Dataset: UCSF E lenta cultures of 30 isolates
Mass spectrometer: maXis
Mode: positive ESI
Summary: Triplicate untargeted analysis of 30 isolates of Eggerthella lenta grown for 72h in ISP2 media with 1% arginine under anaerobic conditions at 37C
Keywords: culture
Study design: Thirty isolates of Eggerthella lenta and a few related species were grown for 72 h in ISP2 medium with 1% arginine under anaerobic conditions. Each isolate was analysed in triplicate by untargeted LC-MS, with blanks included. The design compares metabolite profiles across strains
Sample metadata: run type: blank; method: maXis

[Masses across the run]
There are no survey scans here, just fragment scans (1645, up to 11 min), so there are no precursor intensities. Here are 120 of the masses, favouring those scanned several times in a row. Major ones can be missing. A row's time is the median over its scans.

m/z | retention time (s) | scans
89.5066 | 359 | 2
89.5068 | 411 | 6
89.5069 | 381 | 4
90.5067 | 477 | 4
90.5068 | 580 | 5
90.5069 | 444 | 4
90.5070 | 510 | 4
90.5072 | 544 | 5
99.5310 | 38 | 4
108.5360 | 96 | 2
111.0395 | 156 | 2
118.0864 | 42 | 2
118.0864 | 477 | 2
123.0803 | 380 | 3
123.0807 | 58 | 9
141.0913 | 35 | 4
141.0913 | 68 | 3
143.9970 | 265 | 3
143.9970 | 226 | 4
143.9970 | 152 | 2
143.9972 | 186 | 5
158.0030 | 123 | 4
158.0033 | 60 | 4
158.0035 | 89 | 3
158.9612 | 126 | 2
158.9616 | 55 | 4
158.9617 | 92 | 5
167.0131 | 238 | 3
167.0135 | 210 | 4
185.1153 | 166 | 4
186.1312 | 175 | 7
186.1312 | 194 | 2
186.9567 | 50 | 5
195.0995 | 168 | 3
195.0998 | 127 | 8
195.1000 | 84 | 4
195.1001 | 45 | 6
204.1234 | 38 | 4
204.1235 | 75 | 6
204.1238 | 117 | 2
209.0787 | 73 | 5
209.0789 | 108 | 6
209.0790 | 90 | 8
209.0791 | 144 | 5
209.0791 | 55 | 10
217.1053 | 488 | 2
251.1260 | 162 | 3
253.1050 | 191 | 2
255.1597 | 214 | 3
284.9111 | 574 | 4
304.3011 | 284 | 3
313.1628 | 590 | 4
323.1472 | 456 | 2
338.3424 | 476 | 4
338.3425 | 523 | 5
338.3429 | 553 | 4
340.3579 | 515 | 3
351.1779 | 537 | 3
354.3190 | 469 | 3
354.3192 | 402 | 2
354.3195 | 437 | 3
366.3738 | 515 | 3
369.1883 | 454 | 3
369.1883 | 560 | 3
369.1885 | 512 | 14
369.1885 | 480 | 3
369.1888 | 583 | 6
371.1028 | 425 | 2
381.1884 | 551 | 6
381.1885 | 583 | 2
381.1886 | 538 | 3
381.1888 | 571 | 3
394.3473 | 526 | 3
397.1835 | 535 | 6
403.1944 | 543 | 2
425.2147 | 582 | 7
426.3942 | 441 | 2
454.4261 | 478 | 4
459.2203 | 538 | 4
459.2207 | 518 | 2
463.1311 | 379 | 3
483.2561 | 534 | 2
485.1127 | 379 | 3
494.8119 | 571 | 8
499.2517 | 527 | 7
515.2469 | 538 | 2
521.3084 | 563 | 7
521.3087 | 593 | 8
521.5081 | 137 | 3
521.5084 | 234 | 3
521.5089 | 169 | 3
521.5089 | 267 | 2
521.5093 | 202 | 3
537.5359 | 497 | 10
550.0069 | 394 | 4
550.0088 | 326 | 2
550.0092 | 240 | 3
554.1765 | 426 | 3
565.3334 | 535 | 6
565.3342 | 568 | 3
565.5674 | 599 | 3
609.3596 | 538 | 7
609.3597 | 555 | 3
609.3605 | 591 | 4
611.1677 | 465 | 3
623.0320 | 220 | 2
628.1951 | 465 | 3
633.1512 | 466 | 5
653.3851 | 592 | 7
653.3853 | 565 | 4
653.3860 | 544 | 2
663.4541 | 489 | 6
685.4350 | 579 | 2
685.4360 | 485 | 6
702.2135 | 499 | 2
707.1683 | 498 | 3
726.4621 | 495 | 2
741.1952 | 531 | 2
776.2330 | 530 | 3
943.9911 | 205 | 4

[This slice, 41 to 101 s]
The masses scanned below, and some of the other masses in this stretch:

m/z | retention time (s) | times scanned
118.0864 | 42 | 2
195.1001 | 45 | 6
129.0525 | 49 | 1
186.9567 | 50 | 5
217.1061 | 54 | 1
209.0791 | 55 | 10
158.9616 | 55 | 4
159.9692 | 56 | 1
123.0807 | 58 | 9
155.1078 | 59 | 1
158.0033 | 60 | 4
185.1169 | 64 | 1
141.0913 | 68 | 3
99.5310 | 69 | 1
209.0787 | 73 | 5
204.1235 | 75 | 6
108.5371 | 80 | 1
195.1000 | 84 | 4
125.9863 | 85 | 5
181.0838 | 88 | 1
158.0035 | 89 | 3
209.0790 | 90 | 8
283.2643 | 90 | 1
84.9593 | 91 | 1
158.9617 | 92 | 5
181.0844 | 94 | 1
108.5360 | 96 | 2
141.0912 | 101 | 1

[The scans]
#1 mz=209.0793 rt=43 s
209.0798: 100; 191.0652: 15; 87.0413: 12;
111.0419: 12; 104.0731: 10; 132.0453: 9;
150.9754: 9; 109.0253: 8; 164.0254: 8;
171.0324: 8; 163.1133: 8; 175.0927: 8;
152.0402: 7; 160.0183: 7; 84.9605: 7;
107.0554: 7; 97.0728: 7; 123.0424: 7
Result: Best ion formula, uncertain: C9H14NaO4+. This ion alone may not settle the call.

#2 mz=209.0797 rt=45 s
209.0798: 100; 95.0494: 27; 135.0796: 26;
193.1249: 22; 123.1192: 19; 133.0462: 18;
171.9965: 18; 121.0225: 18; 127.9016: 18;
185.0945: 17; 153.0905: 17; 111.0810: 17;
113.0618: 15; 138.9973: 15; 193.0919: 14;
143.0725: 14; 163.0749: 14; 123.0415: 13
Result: Mass differences fit CH2O2 to 163.0749, C2H2O3 to 135.0796. Small ions: 111.0810 C7H11O+.

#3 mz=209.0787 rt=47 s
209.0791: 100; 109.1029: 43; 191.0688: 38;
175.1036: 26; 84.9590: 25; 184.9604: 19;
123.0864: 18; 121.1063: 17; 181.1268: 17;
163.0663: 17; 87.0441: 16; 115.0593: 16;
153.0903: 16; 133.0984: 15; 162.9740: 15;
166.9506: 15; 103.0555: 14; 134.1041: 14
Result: Best ion formula, uncertain: C9H14NaO4+. This ion alone may not settle the call. Some main peaks are unassigned, so the spectrum may be mixed.

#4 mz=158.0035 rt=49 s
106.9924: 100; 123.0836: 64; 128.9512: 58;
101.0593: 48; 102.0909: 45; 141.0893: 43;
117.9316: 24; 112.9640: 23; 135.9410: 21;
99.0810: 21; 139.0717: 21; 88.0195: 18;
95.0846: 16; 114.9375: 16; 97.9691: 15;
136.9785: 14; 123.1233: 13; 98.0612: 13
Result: No confident match or formula.

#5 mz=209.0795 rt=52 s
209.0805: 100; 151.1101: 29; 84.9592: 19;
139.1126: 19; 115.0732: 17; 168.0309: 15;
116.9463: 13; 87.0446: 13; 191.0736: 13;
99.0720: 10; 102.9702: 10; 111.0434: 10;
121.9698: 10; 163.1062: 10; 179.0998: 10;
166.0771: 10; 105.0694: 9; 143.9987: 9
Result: Small ions: 105.0694 C8H9+, 87.0446 C4H7O2+.

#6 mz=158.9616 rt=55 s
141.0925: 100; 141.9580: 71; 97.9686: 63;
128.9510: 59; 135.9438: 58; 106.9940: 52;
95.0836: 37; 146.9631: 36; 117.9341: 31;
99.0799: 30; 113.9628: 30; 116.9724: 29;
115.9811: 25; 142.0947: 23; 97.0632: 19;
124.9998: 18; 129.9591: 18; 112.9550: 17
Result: Mass differences fit CH2O to 128.9510, CH2O2 to 112.9550.

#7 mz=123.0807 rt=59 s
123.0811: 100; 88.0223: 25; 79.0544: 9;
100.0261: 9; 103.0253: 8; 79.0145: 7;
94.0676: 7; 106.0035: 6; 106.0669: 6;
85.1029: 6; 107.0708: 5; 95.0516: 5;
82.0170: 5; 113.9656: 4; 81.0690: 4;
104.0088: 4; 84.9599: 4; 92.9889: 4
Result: Likely formula C8H10O ([M+H]+, ion C8H11O+).

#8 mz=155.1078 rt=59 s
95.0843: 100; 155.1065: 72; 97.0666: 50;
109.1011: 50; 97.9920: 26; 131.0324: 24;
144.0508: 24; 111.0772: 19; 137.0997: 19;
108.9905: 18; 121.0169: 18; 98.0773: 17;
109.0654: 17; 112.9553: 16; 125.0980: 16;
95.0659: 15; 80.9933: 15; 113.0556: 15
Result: Mass differences fit CH2O to 125.0980, CH2O2 to 109.1011, C2H6O to 109.0654. Small ions: 109.1011 C8H13+, 109.0654 C7H9O+.

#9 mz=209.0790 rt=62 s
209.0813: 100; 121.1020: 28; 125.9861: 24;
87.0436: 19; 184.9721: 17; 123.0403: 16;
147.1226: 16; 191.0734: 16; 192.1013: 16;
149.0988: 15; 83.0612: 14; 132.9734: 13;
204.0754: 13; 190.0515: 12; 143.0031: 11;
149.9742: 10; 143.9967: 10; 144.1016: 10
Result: Small ions: 87.0436 C4H7O2+, 83.0612 C4H7N2+.

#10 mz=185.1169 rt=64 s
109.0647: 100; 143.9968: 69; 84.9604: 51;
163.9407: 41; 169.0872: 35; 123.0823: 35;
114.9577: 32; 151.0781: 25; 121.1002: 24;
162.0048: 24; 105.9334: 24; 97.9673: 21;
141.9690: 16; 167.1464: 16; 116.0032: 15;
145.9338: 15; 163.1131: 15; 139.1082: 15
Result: Best ion formula, uncertain: C10H17O3+. Some main peaks are unassigned, so the spectrum may be mixed.

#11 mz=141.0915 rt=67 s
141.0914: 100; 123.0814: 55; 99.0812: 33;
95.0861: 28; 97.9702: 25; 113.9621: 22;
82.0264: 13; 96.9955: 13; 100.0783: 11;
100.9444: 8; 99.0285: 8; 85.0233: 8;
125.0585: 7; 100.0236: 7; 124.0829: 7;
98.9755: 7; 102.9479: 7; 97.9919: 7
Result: Ion formula C8H13O2+; adduct and structure open.

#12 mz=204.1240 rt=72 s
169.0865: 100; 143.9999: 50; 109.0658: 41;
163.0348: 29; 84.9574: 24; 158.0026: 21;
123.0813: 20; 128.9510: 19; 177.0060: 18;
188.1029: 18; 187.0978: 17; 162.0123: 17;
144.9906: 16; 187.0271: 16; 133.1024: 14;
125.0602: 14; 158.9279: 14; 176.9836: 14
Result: Ion formula C9H18NO4+; adduct and structure open. Some main peaks are unassigned, so the spectrum may be mixed.

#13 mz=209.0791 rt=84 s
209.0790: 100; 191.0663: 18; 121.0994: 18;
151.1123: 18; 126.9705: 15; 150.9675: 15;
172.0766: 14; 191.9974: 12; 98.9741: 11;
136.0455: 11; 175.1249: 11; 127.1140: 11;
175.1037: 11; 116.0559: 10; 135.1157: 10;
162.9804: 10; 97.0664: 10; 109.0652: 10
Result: Best ion formula, uncertain: C9H14NaO4+. This ion alone may not settle the call.

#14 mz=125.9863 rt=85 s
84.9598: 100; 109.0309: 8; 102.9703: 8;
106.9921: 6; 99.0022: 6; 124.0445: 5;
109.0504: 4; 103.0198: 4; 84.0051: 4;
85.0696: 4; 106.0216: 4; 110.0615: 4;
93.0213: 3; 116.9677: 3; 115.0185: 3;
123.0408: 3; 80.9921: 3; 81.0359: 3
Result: Reads as inorganic or metal-containing ion. A better scan would help confirm this. Confidence 0.78.

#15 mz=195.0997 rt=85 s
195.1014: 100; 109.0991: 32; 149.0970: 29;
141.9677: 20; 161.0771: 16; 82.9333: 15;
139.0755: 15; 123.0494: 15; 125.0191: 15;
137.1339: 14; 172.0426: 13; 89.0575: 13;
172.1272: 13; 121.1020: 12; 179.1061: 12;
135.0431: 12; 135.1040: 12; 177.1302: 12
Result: Mass differences fit C3H2O3 to 109.0991.

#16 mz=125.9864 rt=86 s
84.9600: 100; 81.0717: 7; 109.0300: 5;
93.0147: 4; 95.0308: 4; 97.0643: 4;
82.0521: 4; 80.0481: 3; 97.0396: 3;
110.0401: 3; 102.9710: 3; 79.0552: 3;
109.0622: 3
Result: Reads as inorganic or metal-containing ion. A better scan would help confirm this. Confidence 0.78.

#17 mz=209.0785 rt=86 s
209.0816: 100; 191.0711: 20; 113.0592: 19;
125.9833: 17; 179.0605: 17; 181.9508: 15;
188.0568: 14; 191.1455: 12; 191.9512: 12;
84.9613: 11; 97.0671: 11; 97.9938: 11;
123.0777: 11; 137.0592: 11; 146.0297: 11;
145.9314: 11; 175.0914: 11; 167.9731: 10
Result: Mass differences fit H2S to 175.0914, C3H2O3 to 123.0777.

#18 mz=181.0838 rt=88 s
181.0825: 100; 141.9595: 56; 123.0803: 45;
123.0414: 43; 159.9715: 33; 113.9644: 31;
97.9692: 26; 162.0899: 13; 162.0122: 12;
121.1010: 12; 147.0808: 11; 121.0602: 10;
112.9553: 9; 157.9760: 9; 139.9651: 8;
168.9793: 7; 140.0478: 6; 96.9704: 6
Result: Best ion formula, uncertain: C8H14NaO3+. Some main peaks are unassigned, so the spectrum may be mixed.

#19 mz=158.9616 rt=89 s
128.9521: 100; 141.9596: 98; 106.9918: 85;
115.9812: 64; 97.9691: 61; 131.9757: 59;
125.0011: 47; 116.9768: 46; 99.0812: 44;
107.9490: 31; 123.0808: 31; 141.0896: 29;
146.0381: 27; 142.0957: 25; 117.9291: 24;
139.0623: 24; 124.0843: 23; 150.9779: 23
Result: Mass differences fit CH2O to 128.9521.

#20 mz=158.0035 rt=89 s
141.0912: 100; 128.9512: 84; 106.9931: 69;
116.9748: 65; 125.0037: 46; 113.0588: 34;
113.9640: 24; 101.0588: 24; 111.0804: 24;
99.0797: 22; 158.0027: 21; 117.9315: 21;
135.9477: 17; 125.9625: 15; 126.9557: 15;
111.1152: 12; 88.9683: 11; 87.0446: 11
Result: Unassigned.

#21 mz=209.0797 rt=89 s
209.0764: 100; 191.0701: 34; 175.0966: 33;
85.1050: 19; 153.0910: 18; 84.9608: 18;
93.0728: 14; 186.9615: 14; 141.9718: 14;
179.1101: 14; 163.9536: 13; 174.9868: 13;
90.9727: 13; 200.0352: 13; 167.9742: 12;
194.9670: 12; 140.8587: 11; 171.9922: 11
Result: Mass differences fit H2O to 191.0701.

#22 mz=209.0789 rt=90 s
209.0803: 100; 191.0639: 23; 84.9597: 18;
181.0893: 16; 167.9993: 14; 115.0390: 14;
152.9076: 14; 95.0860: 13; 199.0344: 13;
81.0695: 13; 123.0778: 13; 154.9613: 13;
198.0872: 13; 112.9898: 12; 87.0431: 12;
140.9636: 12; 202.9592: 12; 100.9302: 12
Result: Best ion formula, uncertain: C9H14NaO4+. This ion alone may not settle the call.

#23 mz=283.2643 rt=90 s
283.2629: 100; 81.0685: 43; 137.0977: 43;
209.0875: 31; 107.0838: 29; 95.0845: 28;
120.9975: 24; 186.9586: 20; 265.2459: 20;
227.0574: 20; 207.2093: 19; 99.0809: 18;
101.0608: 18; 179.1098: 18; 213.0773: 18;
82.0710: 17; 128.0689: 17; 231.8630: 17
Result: Best ion formula, uncertain: C18H35O2+. Some main peaks are unassigned, so the spectrum may be mixed.

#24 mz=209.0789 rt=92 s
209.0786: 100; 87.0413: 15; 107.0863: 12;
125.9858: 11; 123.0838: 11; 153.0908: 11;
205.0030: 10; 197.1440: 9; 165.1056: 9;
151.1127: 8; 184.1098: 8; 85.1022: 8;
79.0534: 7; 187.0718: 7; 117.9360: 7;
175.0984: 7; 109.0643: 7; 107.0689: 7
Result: Best ion formula, uncertain: C9H14NaO4+. This ion alone may not settle the call.

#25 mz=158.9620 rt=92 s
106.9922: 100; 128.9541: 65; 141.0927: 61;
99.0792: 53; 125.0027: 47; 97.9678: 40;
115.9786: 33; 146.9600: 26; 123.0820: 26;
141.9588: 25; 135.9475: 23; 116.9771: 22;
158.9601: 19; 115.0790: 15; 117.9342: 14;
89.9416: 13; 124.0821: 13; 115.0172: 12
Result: Not annotated.

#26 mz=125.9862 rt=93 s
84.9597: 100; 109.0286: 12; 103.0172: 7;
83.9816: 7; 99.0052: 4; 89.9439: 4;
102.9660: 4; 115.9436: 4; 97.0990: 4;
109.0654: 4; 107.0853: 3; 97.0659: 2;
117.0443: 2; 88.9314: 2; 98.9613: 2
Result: Reads as inorganic or metal-containing ion. Confidence 0.80.

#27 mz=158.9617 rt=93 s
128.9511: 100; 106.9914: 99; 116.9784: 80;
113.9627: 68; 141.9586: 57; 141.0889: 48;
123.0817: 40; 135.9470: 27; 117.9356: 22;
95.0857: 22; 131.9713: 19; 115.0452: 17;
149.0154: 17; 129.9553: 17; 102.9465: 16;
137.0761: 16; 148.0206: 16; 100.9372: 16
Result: Mass differences fit CH2O to 128.9511.

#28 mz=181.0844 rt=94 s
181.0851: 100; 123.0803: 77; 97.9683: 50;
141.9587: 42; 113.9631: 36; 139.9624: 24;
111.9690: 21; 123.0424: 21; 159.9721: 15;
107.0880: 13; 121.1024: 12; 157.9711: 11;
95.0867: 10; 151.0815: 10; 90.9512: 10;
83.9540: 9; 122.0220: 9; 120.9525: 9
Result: Reads as inorganic or metal-containing ion. A better scan would help confirm this. Confidence 0.78.

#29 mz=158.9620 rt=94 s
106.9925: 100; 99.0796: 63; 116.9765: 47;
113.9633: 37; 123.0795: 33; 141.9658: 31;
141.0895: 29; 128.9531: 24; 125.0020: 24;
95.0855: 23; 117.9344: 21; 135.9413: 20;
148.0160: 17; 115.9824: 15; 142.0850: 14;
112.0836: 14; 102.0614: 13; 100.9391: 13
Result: No annotation.

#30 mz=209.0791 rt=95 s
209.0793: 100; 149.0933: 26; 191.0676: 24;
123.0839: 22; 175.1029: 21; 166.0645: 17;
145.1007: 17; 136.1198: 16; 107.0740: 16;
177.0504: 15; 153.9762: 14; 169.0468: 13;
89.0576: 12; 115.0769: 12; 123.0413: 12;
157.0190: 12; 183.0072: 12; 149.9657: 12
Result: Best ion formula, uncertain: C9H14NaO4+.

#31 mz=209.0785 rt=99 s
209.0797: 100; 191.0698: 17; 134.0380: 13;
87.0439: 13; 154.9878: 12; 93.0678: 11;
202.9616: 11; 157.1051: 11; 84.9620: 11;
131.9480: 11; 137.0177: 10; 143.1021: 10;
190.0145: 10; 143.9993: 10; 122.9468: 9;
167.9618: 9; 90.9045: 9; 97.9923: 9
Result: Best ion formula, uncertain: C9H14NaO4+. This ion alone may not settle the call.

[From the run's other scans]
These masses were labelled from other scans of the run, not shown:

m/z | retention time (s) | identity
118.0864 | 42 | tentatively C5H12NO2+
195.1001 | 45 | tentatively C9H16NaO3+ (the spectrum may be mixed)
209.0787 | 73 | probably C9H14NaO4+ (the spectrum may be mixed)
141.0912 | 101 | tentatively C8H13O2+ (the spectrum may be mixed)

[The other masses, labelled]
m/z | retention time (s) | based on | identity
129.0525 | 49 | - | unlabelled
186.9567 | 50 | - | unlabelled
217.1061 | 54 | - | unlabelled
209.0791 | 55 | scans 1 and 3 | tentatively C9H14NaO4+
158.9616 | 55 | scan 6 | unlabelled
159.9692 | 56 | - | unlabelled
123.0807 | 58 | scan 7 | probably C8H10O [M+H]+
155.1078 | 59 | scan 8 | unlabelled
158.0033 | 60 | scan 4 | unlabelled
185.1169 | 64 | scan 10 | tentatively C10H17O3+ (the spectrum may be mixed)
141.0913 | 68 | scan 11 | probably C8H13O2+
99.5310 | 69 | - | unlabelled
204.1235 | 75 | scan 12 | probably C9H18NO4+ (the spectrum may be mixed)
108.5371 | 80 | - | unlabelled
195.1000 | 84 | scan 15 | unlabelled
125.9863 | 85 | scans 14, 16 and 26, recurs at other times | probably an inorganic or metal-containing ion (perhaps background, or a peak's tail)
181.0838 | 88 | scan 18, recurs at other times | tentatively C8H14NaO3+ (the spectrum may be mixed) (perhaps background, or a peak's tail)
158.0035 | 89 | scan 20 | unlabelled
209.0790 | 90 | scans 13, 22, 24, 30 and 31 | tentatively C9H14NaO4+
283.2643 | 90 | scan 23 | tentatively C18H35O2+ (the spectrum may be mixed)
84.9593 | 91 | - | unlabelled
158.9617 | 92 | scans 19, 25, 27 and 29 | unlabelled
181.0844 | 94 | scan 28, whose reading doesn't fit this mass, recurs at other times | unlabelled (perhaps background, or a peak's tail)
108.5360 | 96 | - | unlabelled